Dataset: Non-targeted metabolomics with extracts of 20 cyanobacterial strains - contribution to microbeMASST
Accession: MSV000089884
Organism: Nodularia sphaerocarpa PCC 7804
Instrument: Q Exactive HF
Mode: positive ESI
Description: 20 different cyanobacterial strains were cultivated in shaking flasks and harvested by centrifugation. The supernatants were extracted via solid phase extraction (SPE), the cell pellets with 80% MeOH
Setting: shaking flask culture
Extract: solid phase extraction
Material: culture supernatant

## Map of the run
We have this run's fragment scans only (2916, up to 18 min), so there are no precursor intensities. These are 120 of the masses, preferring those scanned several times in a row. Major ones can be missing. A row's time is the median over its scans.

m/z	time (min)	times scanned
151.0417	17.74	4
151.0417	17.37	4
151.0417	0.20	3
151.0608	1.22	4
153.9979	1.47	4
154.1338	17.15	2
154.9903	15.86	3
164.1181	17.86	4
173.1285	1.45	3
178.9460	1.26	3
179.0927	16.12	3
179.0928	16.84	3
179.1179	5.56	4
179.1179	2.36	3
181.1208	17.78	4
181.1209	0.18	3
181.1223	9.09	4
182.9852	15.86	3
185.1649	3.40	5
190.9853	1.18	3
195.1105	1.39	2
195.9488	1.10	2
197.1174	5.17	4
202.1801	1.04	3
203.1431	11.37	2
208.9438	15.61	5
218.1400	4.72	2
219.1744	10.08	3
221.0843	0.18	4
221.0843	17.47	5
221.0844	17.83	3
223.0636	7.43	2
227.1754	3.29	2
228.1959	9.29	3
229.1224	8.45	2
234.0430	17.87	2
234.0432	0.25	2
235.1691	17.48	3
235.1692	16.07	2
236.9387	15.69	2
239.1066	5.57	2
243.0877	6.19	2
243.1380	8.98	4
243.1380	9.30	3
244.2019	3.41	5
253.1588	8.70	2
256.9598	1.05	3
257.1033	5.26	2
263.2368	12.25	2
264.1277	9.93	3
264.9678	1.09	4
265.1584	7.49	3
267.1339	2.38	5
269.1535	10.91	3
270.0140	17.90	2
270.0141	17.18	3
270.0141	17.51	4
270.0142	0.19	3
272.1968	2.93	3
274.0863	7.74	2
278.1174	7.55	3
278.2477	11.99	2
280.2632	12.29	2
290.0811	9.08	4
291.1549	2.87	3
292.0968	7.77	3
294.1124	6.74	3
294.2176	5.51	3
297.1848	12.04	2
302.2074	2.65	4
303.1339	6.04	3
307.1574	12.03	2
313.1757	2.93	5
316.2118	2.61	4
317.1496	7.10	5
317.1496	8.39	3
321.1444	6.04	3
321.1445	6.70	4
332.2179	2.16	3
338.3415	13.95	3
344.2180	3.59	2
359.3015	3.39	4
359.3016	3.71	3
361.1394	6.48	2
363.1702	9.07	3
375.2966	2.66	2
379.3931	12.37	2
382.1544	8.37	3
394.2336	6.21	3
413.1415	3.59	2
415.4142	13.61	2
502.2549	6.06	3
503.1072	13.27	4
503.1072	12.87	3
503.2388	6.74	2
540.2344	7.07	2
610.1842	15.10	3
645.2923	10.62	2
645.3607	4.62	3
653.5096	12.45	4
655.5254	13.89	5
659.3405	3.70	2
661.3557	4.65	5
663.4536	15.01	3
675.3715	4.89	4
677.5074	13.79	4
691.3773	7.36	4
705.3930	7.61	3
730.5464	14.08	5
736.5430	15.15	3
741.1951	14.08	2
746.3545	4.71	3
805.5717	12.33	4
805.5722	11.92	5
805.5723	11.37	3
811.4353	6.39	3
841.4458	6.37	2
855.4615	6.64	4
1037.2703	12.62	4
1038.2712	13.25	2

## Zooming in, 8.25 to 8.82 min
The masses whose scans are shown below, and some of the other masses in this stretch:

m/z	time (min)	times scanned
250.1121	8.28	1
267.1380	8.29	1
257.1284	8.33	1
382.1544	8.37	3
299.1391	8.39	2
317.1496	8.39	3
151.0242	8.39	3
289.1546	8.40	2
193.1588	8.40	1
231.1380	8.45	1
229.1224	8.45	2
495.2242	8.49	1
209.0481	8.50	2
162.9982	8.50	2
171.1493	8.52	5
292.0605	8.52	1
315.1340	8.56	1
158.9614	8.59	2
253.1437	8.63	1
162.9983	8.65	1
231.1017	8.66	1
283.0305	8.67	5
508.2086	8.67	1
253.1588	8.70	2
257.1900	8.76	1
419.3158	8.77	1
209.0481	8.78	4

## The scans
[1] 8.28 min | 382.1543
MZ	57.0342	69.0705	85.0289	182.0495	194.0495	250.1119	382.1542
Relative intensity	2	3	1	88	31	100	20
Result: Likely CSc1nc(NCC=C(C)C)c2ncn(C3OC(CO)C(O)C3O)c2n1 (C16H23N5O4S, [M+H]+). Class: Purine nucleosides.
Chance of each structure for C16H23N5O4S [M+H]+:
CSc1nc(NCC=C(C)C)c2ncn(C3OC(CO)C(O)C3O)c2n1 0.78
none of these 0.22

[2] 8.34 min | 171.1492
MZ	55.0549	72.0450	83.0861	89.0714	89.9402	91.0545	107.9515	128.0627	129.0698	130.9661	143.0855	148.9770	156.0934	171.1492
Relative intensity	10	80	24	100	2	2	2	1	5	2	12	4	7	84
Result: Fragments: 89.0714 C3H9N2O+, 83.0861 C6H11+, 72.0450 C3H6NO+, 55.0549 C4H7+. Likely formula C9H18N2O ([M+H]+, ion C9H19N2O+).
Chance of each structure for C9H18N2O [M+H]+:
3-Cyclohexyl-1,1-dimethylurea, CN(C)C(=O)NC1CCCCC1 0.28
none of these 0.72

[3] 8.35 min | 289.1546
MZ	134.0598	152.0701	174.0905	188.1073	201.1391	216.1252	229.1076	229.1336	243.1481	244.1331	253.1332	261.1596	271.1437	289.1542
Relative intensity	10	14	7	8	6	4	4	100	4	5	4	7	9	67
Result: Likely formula C16H20N2O3 ([M+H]+, ion C16H21N2O3+).

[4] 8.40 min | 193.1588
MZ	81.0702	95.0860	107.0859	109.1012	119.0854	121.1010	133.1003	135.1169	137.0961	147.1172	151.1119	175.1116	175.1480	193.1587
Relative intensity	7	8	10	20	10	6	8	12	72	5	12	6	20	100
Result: Peaks explained: 175.1480 C13H19+, 151.1119 C10H15O+, 137.0961 C9H13O+, 135.1169 C10H15+, 119.0854 C9H11+, 109.1012 C8H13+. Likely formula C13H20O ([M+H]+, ion C13H21O+).
Chance of each structure for C13H20O [M+H]+:
Ionone, CC(=O)C=CC1C(C)=CCCC1(C)C 0.42
3,5,5-trimethyl-6-(2-methylprop-1-enyl)cyclohex-3-en-1-one, CC(C)=CC1C(=O)CC(C)=CC1(C)C 0.04
none of these 0.54

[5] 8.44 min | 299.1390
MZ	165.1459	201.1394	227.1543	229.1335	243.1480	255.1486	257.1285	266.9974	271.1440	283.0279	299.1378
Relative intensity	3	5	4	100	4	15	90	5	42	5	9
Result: Peaks explained: 271.1440 C16H19N2O2+, 257.1285 C15H17N2O2+, 229.1335 C14H17N2O+, 227.1543 C15H19N2+, 201.1394 C13H17N2+. Ion formula C17H19N2O3+; adduct and structure open.

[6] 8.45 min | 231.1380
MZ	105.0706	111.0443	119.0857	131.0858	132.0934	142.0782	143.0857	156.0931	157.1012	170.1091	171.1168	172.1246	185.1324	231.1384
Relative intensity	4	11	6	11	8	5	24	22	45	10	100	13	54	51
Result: Ion formula C15H19O2+; adduct and structure open.

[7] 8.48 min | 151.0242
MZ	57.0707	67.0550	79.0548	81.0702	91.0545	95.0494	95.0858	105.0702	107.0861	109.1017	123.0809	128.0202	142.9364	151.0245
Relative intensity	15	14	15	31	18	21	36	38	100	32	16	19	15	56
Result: Not annotated.

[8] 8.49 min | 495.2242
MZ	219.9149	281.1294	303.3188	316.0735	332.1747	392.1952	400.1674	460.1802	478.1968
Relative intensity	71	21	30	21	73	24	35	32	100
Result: Ion formula probably C26H31N4O6+.

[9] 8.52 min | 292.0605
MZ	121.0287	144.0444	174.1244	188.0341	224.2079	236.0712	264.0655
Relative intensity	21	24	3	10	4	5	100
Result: Ion formula C17H10NO4+; adduct and structure open.

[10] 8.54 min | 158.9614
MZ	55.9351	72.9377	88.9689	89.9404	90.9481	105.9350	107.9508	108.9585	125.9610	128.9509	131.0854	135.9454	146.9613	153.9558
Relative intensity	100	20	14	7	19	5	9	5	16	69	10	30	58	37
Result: Likely salt cluster ion.

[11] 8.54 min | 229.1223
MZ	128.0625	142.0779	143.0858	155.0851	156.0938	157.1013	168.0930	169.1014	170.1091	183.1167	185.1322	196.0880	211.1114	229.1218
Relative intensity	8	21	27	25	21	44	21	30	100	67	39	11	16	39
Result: Ion formula C15H17O2+; adduct and structure open.

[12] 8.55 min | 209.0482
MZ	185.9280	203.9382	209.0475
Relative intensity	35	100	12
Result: Likely inorganic or metal-containing ion. A better scan would help confirm this.

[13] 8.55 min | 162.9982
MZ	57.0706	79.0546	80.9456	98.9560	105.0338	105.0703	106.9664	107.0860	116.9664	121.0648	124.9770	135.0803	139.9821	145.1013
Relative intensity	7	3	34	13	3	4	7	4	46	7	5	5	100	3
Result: Likely inorganic or metal-containing ion.

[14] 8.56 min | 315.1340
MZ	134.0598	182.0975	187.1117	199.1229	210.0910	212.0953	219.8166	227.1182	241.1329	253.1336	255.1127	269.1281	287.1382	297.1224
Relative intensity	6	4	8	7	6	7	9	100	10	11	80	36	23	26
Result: Fragments: 269.1281 C16H17N2O2+, 255.1127 C15H15N2O2+, 253.1336 C16H17N2O+, 227.1182 C14H15N2O+, 199.1229 C13H15N2+, 187.1117 C13H15O+. Tentatively C=CC1=C(C)C(=O)NC1=Cc1[nH]c(C=O)c(CCC(=O)O)c1C or a related isomer (C17H18N2O4, [M+H]+). Class: Tetrapyrroles and derivatives.
Chance of each structure for C17H18N2O4 [M+H]+:
C=CC1=C(C)C(=O)NC1=Cc1[nH]c(C=O)c(CCC(=O)O)c1C 0.23
C=CC1=C(C)C(=Cc2[nH]c(C=O)c(CCC(=O)O)c2C)NC1=O 0.23
none of these 0.54

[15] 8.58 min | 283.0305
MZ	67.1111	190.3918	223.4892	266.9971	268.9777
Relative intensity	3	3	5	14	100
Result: Likely inorganic or metal-containing ion.

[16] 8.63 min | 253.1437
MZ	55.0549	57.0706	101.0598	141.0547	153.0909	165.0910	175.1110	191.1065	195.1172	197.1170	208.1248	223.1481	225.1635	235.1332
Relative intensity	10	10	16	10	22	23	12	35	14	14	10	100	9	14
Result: Ion formula probably C14H21O4+.

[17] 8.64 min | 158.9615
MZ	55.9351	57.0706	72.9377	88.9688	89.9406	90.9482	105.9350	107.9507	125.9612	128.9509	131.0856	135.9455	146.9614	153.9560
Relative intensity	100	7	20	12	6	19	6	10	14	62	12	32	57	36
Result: Likely salt cluster ion.

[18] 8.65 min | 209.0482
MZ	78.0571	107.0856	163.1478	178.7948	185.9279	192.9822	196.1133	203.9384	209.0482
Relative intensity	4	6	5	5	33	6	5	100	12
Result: Likely inorganic or metal-containing ion.

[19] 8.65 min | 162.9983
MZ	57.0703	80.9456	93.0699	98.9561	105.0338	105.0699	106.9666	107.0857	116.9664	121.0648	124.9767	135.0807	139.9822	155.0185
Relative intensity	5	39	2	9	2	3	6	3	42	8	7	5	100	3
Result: Likely inorganic or metal-containing ion.

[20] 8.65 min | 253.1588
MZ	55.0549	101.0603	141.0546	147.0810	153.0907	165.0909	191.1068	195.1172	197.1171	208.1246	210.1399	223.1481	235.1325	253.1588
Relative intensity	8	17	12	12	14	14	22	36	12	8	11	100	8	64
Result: Tentative formulas, best first: C18H21O+ 0.87. If C18H21O+: assigned product ions: 223.1481 C17H19+, 195.1172 C15H15+, 147.0810 C10H11O+, 55.0549 C4H7+. Mass differences fit CH2O to 223.1481.

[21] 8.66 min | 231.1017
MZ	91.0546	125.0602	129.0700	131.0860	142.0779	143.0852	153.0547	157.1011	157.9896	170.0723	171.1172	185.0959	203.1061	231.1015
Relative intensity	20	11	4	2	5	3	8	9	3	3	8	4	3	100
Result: Assigned product ions: 157.1011 C12H13+, 153.0547 C8H9O3+, 125.0602 C7H9O2+, 91.0546 C7H7+. Ion formula C14H15O3+; adduct and structure open. Class: Pyrans.

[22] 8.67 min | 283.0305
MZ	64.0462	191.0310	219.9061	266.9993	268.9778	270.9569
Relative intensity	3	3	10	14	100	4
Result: Likely inorganic or metal-containing ion.

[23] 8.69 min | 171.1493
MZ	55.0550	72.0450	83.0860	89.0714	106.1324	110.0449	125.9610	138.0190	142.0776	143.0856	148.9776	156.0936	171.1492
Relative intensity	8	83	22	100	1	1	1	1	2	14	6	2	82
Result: Likely formula C9H18N2O ([M+H]+, ion C9H19N2O+).
Chance of each structure for C9H18N2O [M+H]+:
3-Cyclohexyl-1,1-dimethylurea, CN(C)C(=O)NC1CCCCC1 0.28
none of these 0.72

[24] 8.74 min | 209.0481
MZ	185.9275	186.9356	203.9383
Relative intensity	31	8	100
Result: Likely inorganic or metal-containing ion. A better scan would help confirm this.

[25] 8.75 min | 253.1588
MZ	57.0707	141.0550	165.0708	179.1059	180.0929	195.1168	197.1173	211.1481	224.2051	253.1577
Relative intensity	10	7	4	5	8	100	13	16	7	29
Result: Assigned product ions: 211.1481 C16H19+, 195.1168 C15H15+, 57.0707 C4H9+. Ion formula probably C18H21O+.

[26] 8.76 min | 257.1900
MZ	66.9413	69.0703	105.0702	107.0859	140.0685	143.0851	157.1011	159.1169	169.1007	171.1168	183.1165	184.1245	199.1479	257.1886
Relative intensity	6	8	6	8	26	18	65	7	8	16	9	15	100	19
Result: Ion formula C18H25O+; adduct and structure open.

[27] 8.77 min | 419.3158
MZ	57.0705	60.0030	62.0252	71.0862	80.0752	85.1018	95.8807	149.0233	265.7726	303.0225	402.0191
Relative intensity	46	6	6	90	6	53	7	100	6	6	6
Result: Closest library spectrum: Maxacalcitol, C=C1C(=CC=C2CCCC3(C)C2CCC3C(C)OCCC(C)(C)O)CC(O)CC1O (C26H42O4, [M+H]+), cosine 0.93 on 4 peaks; too weak to name it. Tentative formulas, best first: C26H43O4+ 0.87. The first would be C26H42O4 as [M+H]+. Low-mass fragments fit 149.0233 C8H5O3+, 85.1018 C6H13+, 71.0862 C5H11+, 57.0705 C4H9+.

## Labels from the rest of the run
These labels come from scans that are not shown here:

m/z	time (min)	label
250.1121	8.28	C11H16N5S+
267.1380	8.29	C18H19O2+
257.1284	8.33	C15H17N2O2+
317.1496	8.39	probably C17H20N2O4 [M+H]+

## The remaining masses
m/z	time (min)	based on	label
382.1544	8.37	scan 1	likely CSc1nc(NCC=C(C)C)c2ncn(C3OC(CO)C(O)C3O)c2n1, C16H23N5O4S [M+H]+
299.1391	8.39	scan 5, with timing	probably [M+H-H2O]+ of the molecule that gives 317.1496 (C17H20N2O4)
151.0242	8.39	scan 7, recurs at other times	unknown (perhaps background, or a peak's tail)
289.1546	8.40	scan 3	probably C16H20N2O3 [M+H]+
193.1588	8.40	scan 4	probably C13H20O [M+H]+
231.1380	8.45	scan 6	C15H19O2+
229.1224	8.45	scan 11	C15H17O2+
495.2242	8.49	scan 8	tentatively C26H31N4O6+
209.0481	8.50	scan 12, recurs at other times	probably an inorganic or metal-containing ion (perhaps background, or a peak's tail)
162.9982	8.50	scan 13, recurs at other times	probably an inorganic or metal-containing ion (perhaps background, or a peak's tail)
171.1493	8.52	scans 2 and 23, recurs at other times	probably C9H18N2O [M+H]+ (perhaps background, or a peak's tail)
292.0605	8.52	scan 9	C17H10NO4+
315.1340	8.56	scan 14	tentatively C=CC1=C(C)C(=O)NC1=Cc1[nH]c(C=O)c(CCC(=O)O)c1C or an isomer, C17H18N2O4 [M+H]+
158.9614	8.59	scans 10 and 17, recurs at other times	probably a salt cluster ion (perhaps background, or a peak's tail)
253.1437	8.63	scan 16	tentatively C14H21O4+
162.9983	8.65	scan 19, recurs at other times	probably an inorganic or metal-containing ion (perhaps background, or a peak's tail)
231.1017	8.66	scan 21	C14H15O3+
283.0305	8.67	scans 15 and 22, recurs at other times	probably an inorganic or metal-containing ion (perhaps background, or a peak's tail)
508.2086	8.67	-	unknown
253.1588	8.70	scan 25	tentatively C18H21O+
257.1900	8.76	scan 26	C18H25O+
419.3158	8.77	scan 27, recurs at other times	unknown (perhaps background, or a peak's tail)
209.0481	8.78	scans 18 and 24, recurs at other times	probably an inorganic or metal-containing ion (perhaps background, or a peak's tail)

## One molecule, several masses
- At 8.39 min, 2 masses probably come from one molecule, C17H20N2O4: 317.1496 [M+H]+ and 299.1391 [M+H-H2O]+.